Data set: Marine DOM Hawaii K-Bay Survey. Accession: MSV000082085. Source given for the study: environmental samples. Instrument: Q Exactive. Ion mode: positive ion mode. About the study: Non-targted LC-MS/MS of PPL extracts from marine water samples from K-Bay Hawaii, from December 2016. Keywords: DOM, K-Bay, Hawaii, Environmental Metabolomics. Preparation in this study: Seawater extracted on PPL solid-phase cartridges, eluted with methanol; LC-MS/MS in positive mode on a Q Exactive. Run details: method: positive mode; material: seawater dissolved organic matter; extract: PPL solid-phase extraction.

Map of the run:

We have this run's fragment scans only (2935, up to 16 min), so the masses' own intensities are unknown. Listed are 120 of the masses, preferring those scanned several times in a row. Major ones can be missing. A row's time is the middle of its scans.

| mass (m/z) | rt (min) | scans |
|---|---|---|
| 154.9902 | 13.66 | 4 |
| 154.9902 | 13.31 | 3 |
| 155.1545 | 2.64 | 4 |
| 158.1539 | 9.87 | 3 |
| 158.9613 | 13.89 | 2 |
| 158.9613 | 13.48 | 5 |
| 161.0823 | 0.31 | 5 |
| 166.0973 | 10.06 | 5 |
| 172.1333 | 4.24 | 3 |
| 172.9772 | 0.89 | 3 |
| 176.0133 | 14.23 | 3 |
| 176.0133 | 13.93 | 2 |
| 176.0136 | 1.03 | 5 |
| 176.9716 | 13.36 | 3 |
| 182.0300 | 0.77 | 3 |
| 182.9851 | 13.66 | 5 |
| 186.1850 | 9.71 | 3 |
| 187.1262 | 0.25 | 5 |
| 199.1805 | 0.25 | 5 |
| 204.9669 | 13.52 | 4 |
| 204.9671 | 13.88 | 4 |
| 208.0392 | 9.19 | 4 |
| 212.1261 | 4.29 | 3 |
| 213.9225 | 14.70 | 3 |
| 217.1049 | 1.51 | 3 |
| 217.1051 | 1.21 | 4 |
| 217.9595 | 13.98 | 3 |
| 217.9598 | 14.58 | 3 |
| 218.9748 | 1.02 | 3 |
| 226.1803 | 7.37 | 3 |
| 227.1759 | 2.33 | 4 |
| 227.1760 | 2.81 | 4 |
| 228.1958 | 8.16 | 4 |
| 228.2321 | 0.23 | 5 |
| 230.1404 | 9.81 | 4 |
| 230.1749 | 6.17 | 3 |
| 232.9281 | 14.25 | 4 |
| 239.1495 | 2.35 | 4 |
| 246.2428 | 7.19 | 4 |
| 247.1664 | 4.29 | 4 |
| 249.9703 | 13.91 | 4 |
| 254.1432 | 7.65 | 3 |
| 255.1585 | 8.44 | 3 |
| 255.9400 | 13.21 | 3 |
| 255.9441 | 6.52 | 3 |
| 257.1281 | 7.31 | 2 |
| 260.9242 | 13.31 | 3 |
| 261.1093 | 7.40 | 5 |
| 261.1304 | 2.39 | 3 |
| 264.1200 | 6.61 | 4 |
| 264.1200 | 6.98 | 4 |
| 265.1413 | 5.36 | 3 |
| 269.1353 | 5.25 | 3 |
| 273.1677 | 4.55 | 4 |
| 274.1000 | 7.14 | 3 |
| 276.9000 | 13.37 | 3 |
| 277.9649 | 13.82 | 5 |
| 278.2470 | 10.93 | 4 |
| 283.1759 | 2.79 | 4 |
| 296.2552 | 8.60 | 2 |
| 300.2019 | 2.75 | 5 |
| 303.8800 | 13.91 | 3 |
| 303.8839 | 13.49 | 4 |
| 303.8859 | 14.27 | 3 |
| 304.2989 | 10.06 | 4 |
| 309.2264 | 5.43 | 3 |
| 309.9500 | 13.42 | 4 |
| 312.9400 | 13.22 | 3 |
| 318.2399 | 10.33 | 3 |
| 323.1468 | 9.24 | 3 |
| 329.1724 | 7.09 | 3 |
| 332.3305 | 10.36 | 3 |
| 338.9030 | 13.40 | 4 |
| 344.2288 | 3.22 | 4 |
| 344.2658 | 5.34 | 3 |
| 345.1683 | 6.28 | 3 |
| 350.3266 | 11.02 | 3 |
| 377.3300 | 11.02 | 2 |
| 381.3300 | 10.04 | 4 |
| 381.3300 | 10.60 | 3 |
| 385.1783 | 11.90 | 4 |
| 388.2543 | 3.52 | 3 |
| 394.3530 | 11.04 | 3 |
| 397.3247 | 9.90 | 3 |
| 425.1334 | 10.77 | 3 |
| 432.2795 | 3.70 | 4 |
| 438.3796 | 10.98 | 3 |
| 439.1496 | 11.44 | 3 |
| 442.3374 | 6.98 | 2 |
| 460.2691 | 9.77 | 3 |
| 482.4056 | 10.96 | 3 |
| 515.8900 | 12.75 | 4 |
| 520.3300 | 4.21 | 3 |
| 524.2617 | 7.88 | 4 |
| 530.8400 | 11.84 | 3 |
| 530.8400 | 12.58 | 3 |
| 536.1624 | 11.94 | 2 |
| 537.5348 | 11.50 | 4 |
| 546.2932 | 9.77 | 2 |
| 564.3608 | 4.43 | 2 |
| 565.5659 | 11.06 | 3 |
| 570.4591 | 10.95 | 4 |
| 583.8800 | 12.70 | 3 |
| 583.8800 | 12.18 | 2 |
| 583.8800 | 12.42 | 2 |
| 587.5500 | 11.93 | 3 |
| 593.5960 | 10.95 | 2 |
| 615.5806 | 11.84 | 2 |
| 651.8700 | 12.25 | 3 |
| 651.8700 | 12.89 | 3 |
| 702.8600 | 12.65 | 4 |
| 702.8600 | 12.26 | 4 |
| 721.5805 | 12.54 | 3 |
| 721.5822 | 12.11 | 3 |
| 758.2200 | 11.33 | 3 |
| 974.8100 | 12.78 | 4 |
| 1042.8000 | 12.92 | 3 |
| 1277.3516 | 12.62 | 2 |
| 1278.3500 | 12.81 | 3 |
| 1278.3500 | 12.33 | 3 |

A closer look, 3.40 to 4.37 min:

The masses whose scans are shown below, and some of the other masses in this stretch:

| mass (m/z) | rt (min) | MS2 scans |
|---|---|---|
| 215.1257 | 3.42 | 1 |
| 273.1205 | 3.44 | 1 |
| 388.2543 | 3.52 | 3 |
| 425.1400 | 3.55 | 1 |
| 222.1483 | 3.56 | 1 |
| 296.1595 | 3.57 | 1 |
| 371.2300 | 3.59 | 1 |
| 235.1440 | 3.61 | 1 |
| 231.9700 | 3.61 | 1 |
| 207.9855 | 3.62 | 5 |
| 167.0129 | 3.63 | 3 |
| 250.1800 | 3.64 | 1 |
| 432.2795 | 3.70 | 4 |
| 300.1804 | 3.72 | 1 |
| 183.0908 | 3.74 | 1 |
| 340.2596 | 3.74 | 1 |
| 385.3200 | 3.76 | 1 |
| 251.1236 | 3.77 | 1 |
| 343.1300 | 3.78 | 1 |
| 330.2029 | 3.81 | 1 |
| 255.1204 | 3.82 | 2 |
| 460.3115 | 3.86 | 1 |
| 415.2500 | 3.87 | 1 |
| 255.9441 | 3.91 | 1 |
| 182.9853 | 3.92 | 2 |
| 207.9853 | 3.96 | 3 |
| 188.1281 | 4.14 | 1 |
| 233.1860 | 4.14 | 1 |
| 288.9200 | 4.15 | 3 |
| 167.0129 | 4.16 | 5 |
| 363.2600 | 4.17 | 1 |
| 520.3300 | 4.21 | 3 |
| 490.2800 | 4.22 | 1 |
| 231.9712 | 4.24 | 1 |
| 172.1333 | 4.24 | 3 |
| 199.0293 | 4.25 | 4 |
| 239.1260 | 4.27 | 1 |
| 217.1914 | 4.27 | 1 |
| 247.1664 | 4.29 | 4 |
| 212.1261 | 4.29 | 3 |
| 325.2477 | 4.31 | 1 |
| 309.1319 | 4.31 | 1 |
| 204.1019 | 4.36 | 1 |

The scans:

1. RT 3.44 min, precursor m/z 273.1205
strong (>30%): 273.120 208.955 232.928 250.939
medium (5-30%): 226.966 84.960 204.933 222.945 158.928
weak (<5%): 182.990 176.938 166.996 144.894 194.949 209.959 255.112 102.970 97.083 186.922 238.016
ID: Best ion formula, uncertain: C13H18N2NaO3+. Another ion of the same compound would help confirm this. Some main peaks are unassigned, so the spectrum may be mixed.

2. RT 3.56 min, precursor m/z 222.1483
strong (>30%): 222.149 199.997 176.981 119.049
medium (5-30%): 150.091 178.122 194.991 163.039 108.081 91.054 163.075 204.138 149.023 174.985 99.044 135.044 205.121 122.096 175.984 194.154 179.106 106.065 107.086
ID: The ion is C13H20NO2+. This scan alone may not settle the call.

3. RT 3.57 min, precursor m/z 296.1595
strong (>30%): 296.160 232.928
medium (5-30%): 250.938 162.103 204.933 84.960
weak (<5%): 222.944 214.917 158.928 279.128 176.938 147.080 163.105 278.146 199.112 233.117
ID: Likely inorganic or metal-containing ion. Confidence 0.80.

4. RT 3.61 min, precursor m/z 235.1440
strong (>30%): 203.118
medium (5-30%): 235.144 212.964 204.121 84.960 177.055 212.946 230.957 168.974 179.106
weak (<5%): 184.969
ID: Best ion formula, uncertain: C13H19N2O2+. Confidence 0.81.
Assigned peaks: 179.106 C11H15O2+ | 203.118 C12H15N2O+ | 235.144 C13H19N2O2+ (precursor)

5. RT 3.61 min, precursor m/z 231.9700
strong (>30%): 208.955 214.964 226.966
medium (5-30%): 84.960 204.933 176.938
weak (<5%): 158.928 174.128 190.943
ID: Likely inorganic or metal-containing ion. Confidence 0.80.

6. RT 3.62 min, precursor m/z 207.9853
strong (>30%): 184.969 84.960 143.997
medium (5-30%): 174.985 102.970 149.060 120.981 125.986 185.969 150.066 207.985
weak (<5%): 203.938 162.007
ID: Likely inorganic or metal-containing ion. Confidence 0.80.

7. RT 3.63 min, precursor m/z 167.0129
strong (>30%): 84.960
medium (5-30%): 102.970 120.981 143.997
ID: Likely inorganic or metal-containing ion. Confidence 0.80.

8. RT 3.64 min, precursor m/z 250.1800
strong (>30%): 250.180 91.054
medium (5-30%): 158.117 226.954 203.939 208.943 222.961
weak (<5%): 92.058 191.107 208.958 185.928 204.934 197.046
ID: C15H24NO2+; most likely C15H24NO2 as [M]+. No structure assigned. Confidence 0.88.
Assigned peaks: 91.054 C7H7+ | 158.117 C8H16NO2+ | 191.107 C12H15O2+ | 250.180 C15H24NO2+ (precursor)
Structure candidates for C15H24NO2 [M]+, most likely first: C[N+](C)(CCCCCC(=O)O)Cc1ccccc1 (in silico), p=0.17 | something else, p=0.83

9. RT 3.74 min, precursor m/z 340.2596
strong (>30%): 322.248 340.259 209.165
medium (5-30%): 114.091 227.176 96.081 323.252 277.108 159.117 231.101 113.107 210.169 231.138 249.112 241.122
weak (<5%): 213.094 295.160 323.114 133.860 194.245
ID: [M+H]+ of C18H33N3O3, probably O=C1CCCCCNC(=O)CCCCCNC(=O)CCCCCN1. Confidence 0.72.
Assigned peaks: 96.081 C6H10N+ | 113.107 C6H13N2+ | 114.091 C6H12NO+ | 159.117 C12H15+ | 209.165 C12H21N2O+ | 227.176 C12H23N2O2+ | 322.248 C18H32N3O2+ | 340.259 C18H34N3O3+ (precursor)
Structure candidates for C18H33N3O3 [M+H]+, most likely first: O=C1CCCCCNC(=O)CCCCCNC(=O)CCCCCN1, p=0.72 | something else, p=0.28

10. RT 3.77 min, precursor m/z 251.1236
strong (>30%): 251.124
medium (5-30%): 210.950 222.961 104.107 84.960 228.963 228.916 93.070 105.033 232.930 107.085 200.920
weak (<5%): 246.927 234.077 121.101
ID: No formula scored well. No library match.

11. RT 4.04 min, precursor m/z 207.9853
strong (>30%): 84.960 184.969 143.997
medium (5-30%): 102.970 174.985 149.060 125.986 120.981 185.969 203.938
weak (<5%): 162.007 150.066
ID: Likely inorganic or metal-containing ion. Confidence 0.80.

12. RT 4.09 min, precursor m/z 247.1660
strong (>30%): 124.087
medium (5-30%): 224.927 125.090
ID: Best ion formula, uncertain: C12H19N6+. Confidence 0.57.
Assigned peaks: 124.087 C6H10N3+

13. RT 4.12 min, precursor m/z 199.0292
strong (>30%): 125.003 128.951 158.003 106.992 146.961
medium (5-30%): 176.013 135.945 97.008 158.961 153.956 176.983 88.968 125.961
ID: Likely inorganic or metal-containing ion. This scan alone may not settle the call. Confidence 0.78.

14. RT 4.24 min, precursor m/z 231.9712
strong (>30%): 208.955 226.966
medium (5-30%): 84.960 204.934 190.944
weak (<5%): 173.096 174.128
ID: Likely inorganic or metal-containing ion. Confidence 0.80.

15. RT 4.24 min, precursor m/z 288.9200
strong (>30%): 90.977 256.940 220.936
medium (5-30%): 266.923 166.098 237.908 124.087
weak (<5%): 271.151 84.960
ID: Likely inorganic or metal-containing ion. This scan alone may not settle the call. Confidence 0.71.

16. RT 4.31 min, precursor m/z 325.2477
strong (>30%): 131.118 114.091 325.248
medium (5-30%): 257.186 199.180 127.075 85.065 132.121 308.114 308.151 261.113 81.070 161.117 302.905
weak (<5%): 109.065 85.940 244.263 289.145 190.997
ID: C18H33N2O3+; most likely C18H32N2O3 as [M+H]+. No structure assigned. Confidence 0.83.
Assigned peaks: 81.070 C6H9+ | 85.065 C5H9O+ | 109.065 C7H9O+ | 114.091 C6H12NO+ | 127.075 C7H11O2+ | 131.118 C6H15N2O+ | 161.117 C8H17O3+ | 199.180 C11H23N2O+ | 257.186 C13H25N2O3+ | 325.248 C18H33N2O3+ (precursor)

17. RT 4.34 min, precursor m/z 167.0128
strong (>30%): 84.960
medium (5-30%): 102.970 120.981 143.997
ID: Likely inorganic or metal-containing ion. Confidence 0.80.

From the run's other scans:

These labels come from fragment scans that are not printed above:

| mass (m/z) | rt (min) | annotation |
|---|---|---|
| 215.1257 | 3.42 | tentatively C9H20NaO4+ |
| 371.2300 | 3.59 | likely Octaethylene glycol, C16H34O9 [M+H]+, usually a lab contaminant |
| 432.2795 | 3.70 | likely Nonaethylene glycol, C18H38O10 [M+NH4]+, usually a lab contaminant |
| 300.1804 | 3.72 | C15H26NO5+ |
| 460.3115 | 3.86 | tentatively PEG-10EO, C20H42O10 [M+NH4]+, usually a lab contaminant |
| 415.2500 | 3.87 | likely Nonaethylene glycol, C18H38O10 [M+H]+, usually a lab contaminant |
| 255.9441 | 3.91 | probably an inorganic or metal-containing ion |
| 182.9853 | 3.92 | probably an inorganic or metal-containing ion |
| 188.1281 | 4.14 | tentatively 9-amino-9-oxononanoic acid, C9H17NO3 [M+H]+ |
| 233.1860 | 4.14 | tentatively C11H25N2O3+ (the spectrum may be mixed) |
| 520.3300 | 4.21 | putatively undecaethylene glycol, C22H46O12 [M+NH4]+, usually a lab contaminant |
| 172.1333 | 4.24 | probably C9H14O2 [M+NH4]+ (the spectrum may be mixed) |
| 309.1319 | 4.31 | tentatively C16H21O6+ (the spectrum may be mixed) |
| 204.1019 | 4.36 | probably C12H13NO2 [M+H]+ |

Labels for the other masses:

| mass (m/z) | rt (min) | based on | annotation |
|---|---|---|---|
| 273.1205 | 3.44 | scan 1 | tentatively C13H18N2NaO3+ (the spectrum may be mixed) |
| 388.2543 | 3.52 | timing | probably [M+NH4]+ of the molecule that gives 371.2300 (likely Octaethylene glycol), usually a lab contaminant |
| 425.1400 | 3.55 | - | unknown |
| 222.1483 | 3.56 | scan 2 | probably C13H20NO2+ |
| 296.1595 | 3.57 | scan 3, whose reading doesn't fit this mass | unknown |
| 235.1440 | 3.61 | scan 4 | tentatively C13H19N2O2+ |
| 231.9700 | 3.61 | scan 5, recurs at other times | probably an inorganic or metal-containing ion (perhaps background, or a peak's tail) |
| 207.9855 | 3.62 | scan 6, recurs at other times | probably an inorganic or metal-containing ion (perhaps background, or a peak's tail) |
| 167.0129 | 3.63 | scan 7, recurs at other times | probably an inorganic or metal-containing ion (perhaps background, or a peak's tail) |
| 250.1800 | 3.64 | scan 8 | probably C15H24NO2 [M]+ |
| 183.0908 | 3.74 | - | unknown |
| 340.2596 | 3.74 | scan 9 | likely O=C1CCCCCNC(=O)CCCCCNC(=O)CCCCCN1, C18H33N3O3 [M+H]+, usually a lab contaminant |
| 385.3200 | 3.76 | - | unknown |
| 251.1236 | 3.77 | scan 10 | unknown |
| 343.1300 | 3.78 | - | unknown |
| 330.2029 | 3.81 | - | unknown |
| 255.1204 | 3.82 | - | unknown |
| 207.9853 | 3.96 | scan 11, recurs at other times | probably an inorganic or metal-containing ion (perhaps background, or a peak's tail) |
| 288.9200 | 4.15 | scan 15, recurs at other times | probably an inorganic or metal-containing ion (perhaps background, or a peak's tail) |
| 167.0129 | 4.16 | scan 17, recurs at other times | probably an inorganic or metal-containing ion (perhaps background, or a peak's tail) |
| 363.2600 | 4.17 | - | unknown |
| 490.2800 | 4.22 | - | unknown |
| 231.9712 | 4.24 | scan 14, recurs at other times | probably an inorganic or metal-containing ion (perhaps background, or a peak's tail) |
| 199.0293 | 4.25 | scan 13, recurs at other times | probably an inorganic or metal-containing ion (perhaps background, or a peak's tail) |
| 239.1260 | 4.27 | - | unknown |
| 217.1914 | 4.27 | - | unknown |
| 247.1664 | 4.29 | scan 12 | tentatively C12H19N6+ |
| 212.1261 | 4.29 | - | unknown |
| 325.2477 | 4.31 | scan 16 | probably C18H32N2O3 [M+H]+ |

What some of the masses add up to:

- At 3.59 min, 2 masses probably come from one molecule, likely Octaethylene glycol (C16H34O9), usually a lab contaminant: 371.2300 [M+H]+ and 388.2543 [M+NH4]+.